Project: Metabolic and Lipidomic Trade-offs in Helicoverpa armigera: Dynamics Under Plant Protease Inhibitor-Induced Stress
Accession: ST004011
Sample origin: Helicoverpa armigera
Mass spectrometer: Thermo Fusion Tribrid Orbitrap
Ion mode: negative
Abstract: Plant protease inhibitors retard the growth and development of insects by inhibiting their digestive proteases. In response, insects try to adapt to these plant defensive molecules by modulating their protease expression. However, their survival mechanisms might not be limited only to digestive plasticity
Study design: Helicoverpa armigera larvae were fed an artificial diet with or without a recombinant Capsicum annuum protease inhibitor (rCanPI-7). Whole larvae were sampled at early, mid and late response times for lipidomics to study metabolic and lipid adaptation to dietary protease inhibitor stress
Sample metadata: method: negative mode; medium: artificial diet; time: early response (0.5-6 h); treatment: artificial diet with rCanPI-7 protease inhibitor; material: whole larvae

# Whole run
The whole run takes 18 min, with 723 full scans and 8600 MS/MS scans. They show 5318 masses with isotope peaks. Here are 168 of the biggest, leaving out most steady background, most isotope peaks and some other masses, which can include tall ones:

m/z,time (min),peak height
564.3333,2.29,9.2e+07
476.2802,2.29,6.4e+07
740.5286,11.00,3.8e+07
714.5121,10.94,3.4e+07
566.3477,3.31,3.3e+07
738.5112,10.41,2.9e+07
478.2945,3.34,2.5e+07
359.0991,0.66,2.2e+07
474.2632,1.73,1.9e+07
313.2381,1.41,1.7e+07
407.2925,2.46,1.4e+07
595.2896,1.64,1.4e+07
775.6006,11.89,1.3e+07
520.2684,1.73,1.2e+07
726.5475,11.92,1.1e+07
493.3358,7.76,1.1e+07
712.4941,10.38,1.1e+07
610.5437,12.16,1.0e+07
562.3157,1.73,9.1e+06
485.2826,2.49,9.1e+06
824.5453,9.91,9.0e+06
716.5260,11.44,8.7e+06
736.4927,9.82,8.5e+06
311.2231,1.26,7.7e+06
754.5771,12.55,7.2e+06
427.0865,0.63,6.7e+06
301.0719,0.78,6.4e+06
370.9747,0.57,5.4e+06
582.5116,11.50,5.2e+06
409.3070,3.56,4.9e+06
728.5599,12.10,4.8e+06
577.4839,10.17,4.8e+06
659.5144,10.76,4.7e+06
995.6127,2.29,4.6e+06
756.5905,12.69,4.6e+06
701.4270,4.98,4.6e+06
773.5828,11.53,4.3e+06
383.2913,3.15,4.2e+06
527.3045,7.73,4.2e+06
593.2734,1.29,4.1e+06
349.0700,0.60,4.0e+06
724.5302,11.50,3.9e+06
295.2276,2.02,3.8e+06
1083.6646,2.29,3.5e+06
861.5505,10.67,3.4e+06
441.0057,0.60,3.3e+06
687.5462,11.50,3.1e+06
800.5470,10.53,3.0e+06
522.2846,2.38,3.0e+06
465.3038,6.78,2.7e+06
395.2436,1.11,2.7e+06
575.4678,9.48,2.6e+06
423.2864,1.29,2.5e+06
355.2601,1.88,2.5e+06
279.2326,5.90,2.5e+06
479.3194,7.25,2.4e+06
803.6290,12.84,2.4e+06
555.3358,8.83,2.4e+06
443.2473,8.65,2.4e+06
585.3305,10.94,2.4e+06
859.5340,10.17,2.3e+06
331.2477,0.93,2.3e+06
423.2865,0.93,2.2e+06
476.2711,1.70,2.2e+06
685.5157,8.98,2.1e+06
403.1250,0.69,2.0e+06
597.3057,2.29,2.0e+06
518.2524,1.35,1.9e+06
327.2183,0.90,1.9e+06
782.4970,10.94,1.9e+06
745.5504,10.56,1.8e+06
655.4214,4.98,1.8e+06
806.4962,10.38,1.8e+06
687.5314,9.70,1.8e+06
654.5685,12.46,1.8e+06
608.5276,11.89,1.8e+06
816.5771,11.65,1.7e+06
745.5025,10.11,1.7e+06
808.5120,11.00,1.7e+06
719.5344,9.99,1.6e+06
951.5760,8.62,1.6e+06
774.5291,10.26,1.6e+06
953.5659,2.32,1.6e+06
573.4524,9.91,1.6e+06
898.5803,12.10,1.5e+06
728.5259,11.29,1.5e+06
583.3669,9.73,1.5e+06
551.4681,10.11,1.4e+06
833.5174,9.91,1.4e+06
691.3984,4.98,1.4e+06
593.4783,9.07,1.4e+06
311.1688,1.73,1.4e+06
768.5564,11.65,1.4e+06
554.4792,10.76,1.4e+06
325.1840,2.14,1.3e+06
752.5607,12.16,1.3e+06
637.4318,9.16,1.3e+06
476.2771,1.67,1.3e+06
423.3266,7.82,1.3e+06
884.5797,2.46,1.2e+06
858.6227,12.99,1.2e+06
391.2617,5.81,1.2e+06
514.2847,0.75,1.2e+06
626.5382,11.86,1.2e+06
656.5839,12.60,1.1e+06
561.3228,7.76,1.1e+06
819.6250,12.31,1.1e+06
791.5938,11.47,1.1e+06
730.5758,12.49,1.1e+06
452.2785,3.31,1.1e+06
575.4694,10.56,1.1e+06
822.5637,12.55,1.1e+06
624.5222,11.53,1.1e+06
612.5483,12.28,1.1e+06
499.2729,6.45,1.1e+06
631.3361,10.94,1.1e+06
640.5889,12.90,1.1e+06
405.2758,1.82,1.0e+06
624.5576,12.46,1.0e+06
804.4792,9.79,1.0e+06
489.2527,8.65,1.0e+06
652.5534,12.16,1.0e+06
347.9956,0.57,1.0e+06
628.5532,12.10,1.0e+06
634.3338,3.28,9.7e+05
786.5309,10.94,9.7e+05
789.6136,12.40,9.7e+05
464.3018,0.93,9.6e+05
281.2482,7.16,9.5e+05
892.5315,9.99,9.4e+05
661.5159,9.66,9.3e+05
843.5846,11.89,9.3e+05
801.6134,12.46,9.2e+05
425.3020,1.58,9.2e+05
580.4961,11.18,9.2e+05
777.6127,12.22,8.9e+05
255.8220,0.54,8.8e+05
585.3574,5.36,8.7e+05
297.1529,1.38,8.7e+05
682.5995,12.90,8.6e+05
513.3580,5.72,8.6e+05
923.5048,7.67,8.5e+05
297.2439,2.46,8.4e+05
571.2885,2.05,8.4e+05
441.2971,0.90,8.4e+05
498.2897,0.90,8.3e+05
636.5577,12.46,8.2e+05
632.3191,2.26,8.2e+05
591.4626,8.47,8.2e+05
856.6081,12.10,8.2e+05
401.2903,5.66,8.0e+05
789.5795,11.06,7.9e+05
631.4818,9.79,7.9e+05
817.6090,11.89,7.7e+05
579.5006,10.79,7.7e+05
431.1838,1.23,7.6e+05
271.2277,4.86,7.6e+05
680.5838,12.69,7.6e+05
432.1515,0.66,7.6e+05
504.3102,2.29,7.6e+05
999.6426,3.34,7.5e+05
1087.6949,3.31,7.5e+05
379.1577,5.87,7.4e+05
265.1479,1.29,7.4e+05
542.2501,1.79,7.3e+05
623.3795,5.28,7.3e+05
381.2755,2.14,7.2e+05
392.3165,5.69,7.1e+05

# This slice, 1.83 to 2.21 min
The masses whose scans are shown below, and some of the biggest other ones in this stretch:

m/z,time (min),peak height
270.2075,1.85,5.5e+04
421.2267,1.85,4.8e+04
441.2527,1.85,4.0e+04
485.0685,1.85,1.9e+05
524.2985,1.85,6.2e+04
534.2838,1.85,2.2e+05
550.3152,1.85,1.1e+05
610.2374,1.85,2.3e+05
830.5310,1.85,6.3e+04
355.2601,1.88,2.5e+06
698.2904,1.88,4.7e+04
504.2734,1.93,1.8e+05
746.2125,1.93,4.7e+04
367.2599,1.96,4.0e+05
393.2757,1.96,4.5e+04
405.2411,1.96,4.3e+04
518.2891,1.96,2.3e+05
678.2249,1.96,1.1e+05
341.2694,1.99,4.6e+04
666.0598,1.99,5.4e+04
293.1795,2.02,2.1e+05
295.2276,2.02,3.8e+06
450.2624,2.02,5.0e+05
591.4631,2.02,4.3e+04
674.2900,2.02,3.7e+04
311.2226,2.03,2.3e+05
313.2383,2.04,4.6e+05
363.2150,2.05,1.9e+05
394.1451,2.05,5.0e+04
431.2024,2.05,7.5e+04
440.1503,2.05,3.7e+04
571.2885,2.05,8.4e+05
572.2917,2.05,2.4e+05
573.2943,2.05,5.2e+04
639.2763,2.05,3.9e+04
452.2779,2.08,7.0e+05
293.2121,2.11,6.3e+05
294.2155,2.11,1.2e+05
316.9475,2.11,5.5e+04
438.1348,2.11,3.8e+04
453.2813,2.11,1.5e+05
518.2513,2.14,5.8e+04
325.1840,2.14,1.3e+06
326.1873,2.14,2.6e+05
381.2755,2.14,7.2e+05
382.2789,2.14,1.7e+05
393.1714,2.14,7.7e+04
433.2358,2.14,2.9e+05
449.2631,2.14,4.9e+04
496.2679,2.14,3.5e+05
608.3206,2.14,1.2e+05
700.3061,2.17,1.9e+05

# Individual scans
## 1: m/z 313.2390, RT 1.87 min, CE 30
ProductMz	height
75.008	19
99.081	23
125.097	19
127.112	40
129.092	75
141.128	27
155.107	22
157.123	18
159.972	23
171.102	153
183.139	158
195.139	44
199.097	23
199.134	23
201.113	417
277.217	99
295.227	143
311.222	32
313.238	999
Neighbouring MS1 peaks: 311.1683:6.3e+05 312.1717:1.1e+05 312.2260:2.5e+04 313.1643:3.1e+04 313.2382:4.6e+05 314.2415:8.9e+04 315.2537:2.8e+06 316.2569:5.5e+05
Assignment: Ion formula C18H33O4-; adduct and structure open. Confidence 1.00. Class: Fatty Acyls.
Peak assignments: 75.008 C2H3O3-; 99.081 C6H11O-; 125.097 C8H13O-; 127.112 C8H15O-; 129.092 C7H13O2-; 141.128 C9H17O-; 155.107 C9H15O2-; 157.123 C9H17O2-; 171.102 C9H15O3-; 183.139 C11H19O2-; 195.139 C12H19O2-; 199.097 C10H15O4-; 199.134 C11H19O3-; 201.113 C10H17O4-; 277.217 C18H29O2-; 295.227 C18H31O3-; 313.238 C18H33O4- precursor

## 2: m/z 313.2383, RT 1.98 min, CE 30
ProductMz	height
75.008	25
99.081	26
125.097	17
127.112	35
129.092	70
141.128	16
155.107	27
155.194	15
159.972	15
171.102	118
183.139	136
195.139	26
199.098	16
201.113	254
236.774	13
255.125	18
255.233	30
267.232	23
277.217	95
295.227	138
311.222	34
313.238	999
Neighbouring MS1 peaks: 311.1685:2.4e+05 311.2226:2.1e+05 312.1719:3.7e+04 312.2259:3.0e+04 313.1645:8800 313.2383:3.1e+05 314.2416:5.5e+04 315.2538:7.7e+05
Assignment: Ion formula C18H33O4-; adduct and structure open. Confidence 1.00. Class: Fatty Acyls.
Peak assignments: 75.008 C2H3O3-; 99.081 C6H11O-; 125.097 C8H13O-; 127.112 C8H15O-; 129.092 C7H13O2-; 141.128 C9H17O-; 155.107 C9H15O2-; 171.102 C9H15O3-; 183.139 C11H19O2-; 195.139 C12H19O2-; 199.098 C10H15O4-; 201.113 C10H17O4-; 255.233 C16H31O2-; 267.232 C17H31O2-; 277.217 C18H29O2-; 295.227 C18H31O3-; 313.238 C18H33O4- precursor

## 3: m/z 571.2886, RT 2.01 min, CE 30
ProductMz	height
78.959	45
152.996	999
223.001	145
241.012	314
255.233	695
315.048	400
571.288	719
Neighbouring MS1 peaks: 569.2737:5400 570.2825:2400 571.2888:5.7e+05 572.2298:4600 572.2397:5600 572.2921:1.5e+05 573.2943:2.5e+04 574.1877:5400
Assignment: [M-H]- of LPI 16:0, C25H49O12P (rule-based lipid annotation). The spectrum gives chain length, not branching or attachment site.
Peak assignments: 78.959 O3P-; 152.996 C3H6O5P-; 223.001 C6H8O7P-; 241.012 C6H10O8P-; 255.233 C16H31O2-; 315.048 C9H16O10P-; 571.288 C25H48O12P- precursor

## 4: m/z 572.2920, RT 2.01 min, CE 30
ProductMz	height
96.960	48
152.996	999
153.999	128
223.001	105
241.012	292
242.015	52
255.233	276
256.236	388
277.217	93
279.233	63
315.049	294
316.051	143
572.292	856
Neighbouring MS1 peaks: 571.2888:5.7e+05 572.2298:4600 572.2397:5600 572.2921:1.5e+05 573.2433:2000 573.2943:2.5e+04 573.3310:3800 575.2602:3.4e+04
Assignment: Ion formula C25H48O12P-; adduct and structure open. The selected precursor is its M+1 isotope peak. Confidence 0.98.

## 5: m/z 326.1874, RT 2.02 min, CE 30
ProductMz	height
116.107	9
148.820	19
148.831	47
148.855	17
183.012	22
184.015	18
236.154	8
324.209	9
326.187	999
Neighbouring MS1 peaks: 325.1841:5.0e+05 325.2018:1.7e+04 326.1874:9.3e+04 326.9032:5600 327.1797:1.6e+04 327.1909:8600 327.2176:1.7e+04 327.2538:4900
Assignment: Ion formula C18H29O3S-; adduct and structure open. The selected precursor is its M+1 isotope peak.

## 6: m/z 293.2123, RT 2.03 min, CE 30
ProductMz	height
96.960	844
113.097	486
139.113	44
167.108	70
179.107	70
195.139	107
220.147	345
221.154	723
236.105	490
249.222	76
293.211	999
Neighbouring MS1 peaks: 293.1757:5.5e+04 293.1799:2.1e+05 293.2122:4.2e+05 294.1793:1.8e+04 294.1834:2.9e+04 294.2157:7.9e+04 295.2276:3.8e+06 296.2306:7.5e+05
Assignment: Ion formula C18H29O3-; adduct and structure open. Confidence 1.00.
Peak assignments: 113.097 C7H13O-; 139.113 C9H15O-; 167.108 C10H15O2-; 179.107 C11H15O2-; 195.139 C12H19O2-; 220.147 C14H20O2-•; 221.154 C14H21O2-; 249.222 C17H29O-; 293.211 C18H29O3- precursor

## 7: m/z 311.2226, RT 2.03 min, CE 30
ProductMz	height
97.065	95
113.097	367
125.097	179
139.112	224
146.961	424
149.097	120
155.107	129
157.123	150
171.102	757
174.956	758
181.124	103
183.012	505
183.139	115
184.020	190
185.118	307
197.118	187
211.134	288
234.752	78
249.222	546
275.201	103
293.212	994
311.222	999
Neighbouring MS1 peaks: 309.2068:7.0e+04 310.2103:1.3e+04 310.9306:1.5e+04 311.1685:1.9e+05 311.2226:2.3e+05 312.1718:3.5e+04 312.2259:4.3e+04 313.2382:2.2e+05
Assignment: Ion formula C18H31O4-; adduct and structure open. Confidence 1.00. Class: Fatty Acyls.
Peak assignments: 97.065 C6H9O-; 113.097 C7H13O-; 125.097 C8H13O-; 139.112 C9H15O-; 149.097 C10H13O-; 155.107 C9H15O2-; 157.123 C9H17O2-; 171.102 C9H15O3-; 181.124 C11H17O2-; 183.139 C11H19O2-; 185.118 C10H17O3-; 197.118 C11H17O3-; 211.134 C12H19O3-; 249.222 C17H29O-; 275.201 C18H27O2-; 293.212 C18H29O3-; 311.222 C18H31O4- precursor

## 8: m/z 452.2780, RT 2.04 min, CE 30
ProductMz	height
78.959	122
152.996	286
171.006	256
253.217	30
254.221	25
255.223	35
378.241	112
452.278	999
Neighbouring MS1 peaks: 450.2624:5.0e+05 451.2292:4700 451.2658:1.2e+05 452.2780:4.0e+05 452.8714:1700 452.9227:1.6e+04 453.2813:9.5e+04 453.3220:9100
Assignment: Ion formula C21H43NO7P-; adduct and structure open. Confidence 1.00. Class: Glycerophospholipids.
Peak assignments: 78.959 O3P-; 152.996 C3H6O5P-; 171.006 C3H8O6P-; 253.217 C16H29O2-; 378.241 C18H37NO5P-; 452.278 C21H43NO7P- precursor

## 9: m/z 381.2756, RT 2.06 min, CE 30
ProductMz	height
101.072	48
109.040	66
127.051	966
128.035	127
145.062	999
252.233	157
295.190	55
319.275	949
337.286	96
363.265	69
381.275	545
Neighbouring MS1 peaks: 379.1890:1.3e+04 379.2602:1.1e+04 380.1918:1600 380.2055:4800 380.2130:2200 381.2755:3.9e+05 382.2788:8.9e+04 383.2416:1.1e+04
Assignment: A weak lead: FA 16:1 amide of glutamine, C21H38N2O4, [M-H]-. Confidence 0.68.
Peak assignments: 101.072 C4H9N2O-; 109.040 C5H5N2O-; 127.051 C5H7N2O2-; 128.035 C5H6NO3-; 145.062 C5H9N2O3-; 252.233 C16H30NO-; 295.190 C17H27O4-; 319.275 C20H35N2O-; 337.286 C20H37N2O2-; 363.265 C21H35N2O3-; 381.275 C21H37N2O4- precursor

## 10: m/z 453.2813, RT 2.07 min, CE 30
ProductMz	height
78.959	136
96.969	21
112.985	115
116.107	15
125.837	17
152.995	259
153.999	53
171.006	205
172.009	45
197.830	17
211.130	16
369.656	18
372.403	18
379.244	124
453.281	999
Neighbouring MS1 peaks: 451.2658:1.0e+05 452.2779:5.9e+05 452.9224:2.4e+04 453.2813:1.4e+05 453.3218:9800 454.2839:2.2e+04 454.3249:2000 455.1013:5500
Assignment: Ion formula C21H43NO7P-; adduct and structure open. Confidence 0.98. Class: Glycerophospholipids. The selected precursor is its M+1 isotope peak.

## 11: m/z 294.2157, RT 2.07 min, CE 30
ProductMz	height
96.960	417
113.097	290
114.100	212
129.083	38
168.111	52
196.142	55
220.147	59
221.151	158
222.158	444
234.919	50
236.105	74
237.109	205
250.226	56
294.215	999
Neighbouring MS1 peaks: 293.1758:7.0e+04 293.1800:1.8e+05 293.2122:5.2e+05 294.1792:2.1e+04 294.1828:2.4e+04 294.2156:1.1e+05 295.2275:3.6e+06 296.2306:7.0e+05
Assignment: Ion formula C18H29O3-; adduct and structure open. The selected precursor is its M+1 isotope peak.

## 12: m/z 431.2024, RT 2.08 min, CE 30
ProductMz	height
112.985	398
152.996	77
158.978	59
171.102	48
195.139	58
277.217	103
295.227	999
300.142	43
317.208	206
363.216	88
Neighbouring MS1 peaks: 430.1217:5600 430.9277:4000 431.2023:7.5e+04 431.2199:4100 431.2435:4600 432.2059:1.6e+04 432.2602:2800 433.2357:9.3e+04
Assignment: Likely magnesium adduct ion: MgC15H36N2O8Cl-. Confidence 0.53.

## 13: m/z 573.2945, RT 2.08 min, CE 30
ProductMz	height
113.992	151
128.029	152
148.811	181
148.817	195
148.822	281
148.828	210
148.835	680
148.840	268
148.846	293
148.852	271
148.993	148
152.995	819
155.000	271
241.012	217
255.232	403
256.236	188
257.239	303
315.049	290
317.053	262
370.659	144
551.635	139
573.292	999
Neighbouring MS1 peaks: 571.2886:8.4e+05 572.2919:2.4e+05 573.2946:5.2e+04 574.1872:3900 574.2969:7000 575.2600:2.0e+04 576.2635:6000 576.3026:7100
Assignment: Ion formula probably C25H48O12P-. The selected precursor is its M+2 isotope peak.

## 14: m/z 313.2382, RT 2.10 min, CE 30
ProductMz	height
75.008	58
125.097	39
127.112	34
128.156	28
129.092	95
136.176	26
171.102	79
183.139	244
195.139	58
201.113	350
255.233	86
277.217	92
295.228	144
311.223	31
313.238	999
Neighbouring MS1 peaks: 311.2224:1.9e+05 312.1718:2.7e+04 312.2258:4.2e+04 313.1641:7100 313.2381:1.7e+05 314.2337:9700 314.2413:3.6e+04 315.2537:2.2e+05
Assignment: Ion formula C18H33O4-; adduct and structure open. Confidence 1.00. Class: Fatty Acyls.
Peak assignments: 75.008 C2H3O3-; 125.097 C8H13O-; 127.112 C8H15O-; 129.092 C7H13O2-; 171.102 C9H15O3-; 183.139 C11H19O2-; 195.139 C12H19O2-; 201.113 C10H17O4-; 255.233 C16H31O2-; 277.217 C18H29O2-; 295.228 C18H31O3-; 313.238 C18H33O4- precursor

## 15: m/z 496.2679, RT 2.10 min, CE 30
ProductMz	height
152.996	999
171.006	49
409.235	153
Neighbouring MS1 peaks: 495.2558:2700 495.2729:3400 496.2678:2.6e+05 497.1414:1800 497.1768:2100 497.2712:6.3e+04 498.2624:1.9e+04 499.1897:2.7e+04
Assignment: Ion formula C22H43NO9P-; adduct and structure open. Confidence 1.00. Class: Glycerophospholipids.
Peak assignments: 152.996 C3H6O5P-; 171.006 C3H8O6P-; 409.235 C19H38O7P-

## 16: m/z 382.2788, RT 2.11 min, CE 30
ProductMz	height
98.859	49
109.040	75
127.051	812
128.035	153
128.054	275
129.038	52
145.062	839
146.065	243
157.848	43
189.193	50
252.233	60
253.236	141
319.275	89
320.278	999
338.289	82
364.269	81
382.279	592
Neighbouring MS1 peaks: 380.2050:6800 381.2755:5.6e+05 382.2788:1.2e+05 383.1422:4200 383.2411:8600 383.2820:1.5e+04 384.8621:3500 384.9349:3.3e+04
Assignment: Ion formula C21H37N2O4-; adduct and structure open. Confidence 0.96. Class: Carboxylic acids and derivatives. The selected precursor is its M+1 isotope peak.

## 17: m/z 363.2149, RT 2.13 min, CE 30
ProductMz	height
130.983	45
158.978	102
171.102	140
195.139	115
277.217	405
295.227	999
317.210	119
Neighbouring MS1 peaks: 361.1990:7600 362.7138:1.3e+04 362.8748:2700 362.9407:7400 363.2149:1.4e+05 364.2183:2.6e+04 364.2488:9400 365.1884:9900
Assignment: Ion formula C19H32NaO5-; adduct and structure open. Confidence 0.98. Class: Fatty Acyls. Another ion of the same compound would help confirm this.
Peak assignments: 171.102 C9H15O3-; 195.139 C12H19O2-; 277.217 C18H29O2-; 295.227 C18H31O3-; 317.210 C18H30NaO3-

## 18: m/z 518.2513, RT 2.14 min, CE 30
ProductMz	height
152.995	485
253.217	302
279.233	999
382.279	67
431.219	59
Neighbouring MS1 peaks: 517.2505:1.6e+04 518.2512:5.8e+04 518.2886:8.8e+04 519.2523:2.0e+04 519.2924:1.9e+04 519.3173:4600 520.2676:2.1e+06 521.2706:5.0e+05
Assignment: Probably LPS 18:3, C24H42NO9P, as [M-H]-. Confidence 0.84. The spectrum may be mixed.
Peak assignments: 152.995 C3H6O5P-; 253.217 C16H29O2-; 279.233 C18H31O2-; 431.219 C21H36O7P-

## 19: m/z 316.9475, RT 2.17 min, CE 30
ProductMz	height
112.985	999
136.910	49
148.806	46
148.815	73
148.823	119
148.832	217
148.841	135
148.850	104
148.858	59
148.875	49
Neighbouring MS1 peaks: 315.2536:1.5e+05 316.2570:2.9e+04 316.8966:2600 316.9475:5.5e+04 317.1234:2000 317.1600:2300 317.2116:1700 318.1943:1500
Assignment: Reads as inorganic or metal-containing ion. Confidence 0.80.

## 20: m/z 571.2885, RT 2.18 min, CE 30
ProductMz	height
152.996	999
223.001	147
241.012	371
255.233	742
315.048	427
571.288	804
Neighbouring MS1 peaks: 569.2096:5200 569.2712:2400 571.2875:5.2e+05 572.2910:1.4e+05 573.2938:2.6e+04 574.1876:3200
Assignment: lysophosphatidylinositol; LPI 16:0; C25H49O12P; [M-H]-.
Peak assignments: 152.996 C3H6O5P-; 223.001 C6H8O7P-; 241.012 C6H10O8P-; 255.233 C16H31O2-; 315.048 C9H16O10P-; 571.288 C25H48O12P- precursor

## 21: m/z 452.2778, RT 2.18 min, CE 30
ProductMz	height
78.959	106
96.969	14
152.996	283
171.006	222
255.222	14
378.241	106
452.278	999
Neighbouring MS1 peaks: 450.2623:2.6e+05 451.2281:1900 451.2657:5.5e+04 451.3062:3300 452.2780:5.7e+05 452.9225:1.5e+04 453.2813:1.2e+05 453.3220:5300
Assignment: Ion formula C21H43NO7P-; adduct and structure open. Confidence 1.00. Class: Glycerophospholipids.
Peak assignments: 78.959 O3P-; 96.969 H2O4P-; 152.996 C3H6O5P-; 171.006 C3H8O6P-; 378.241 C18H37NO5P-; 452.278 C21H43NO7P- precursor

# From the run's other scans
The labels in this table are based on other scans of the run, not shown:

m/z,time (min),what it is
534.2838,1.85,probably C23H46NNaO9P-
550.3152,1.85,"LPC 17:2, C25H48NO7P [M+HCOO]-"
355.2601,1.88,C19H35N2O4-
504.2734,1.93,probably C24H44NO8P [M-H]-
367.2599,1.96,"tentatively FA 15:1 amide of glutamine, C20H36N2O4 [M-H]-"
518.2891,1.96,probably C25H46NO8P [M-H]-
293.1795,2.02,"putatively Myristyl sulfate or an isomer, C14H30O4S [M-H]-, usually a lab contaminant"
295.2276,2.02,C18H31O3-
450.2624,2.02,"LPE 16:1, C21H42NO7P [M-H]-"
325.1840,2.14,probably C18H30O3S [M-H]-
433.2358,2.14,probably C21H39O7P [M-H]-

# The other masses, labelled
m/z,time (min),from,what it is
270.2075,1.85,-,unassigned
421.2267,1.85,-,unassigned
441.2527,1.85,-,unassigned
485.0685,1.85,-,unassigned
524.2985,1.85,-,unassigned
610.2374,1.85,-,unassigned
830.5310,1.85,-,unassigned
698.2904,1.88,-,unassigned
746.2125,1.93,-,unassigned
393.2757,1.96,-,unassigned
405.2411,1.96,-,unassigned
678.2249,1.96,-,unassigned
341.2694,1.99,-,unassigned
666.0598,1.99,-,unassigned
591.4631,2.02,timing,probably [2M-H]- of the molecule that gives 295.2276 (C18H32O3)
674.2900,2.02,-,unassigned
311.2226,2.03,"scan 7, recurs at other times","C18H31O4- (perhaps background, or a peak's tail)"
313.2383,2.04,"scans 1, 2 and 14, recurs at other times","C18H33O4- (perhaps background, or a peak's tail)"
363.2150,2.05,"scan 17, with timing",probably [M-H+HCOONa]- of the molecule that gives 295.2276 (C18H32O3)
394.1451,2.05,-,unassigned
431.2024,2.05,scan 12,probably a magnesium adduct ion
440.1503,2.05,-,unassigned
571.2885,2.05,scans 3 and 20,"LPI 16:0, C25H49O12P [M-H]-"
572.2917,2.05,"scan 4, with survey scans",probably an isotope peak of 571.2885
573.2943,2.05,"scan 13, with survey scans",probably an isotope peak of 571.2885
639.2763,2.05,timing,probably [M-H+HCOONa]- of the molecule that gives 571.2885 (LPI 16:0)
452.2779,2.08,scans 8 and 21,C21H43NO7P-
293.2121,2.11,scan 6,C18H29O3-
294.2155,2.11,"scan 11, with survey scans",probably an isotope peak of 293.2121
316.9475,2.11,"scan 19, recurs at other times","probably an inorganic or metal-containing ion (perhaps background, or a peak's tail)"
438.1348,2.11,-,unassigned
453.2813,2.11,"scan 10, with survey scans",probably an isotope peak of 452.2779
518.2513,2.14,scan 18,"likely LPS 18:3, C24H42NO9P [M-H]- (the spectrum may be mixed)"
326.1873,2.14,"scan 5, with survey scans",probably an isotope peak of 325.1840
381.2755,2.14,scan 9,"tentatively FA 16:1 amide of glutamine, C21H38N2O4 [M-H]-"
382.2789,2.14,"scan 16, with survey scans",probably an isotope peak of 381.2755
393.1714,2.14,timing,probably [M-H+HCOONa]- of the molecule that gives 325.1840 (C18H30O3S)
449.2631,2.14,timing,probably [M-H+HCOONa]- of the molecule that gives 381.2755 (tentatively FA 16:1 amide of glutamine)
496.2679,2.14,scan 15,C22H43NO9P-
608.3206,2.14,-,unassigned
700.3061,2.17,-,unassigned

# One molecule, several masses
- At 2.02 min, 3 masses probably come from one molecule, C18H32O3: 295.2276 [M-H]-, 363.2150 [M-H+HCOONa]- and 591.4631 [2M-H]-.
- At 2.05 min, 2 masses probably come from one molecule, LPI 16:0 (C25H49O12P): 571.2885 [M-H]- and 639.2763 [M-H+HCOONa]-.
- At 2.14 min, 2 masses probably come from one molecule, tentatively FA 16:1 amide of glutamine (C21H38N2O4): 381.2755 [M-H]- and 449.2631 [M-H+HCOONa]-.
- At 2.14 min, 2 masses probably come from one molecule, C18H30O3S: 325.1840 [M-H]- and 393.1714 [M-H+HCOONa]-.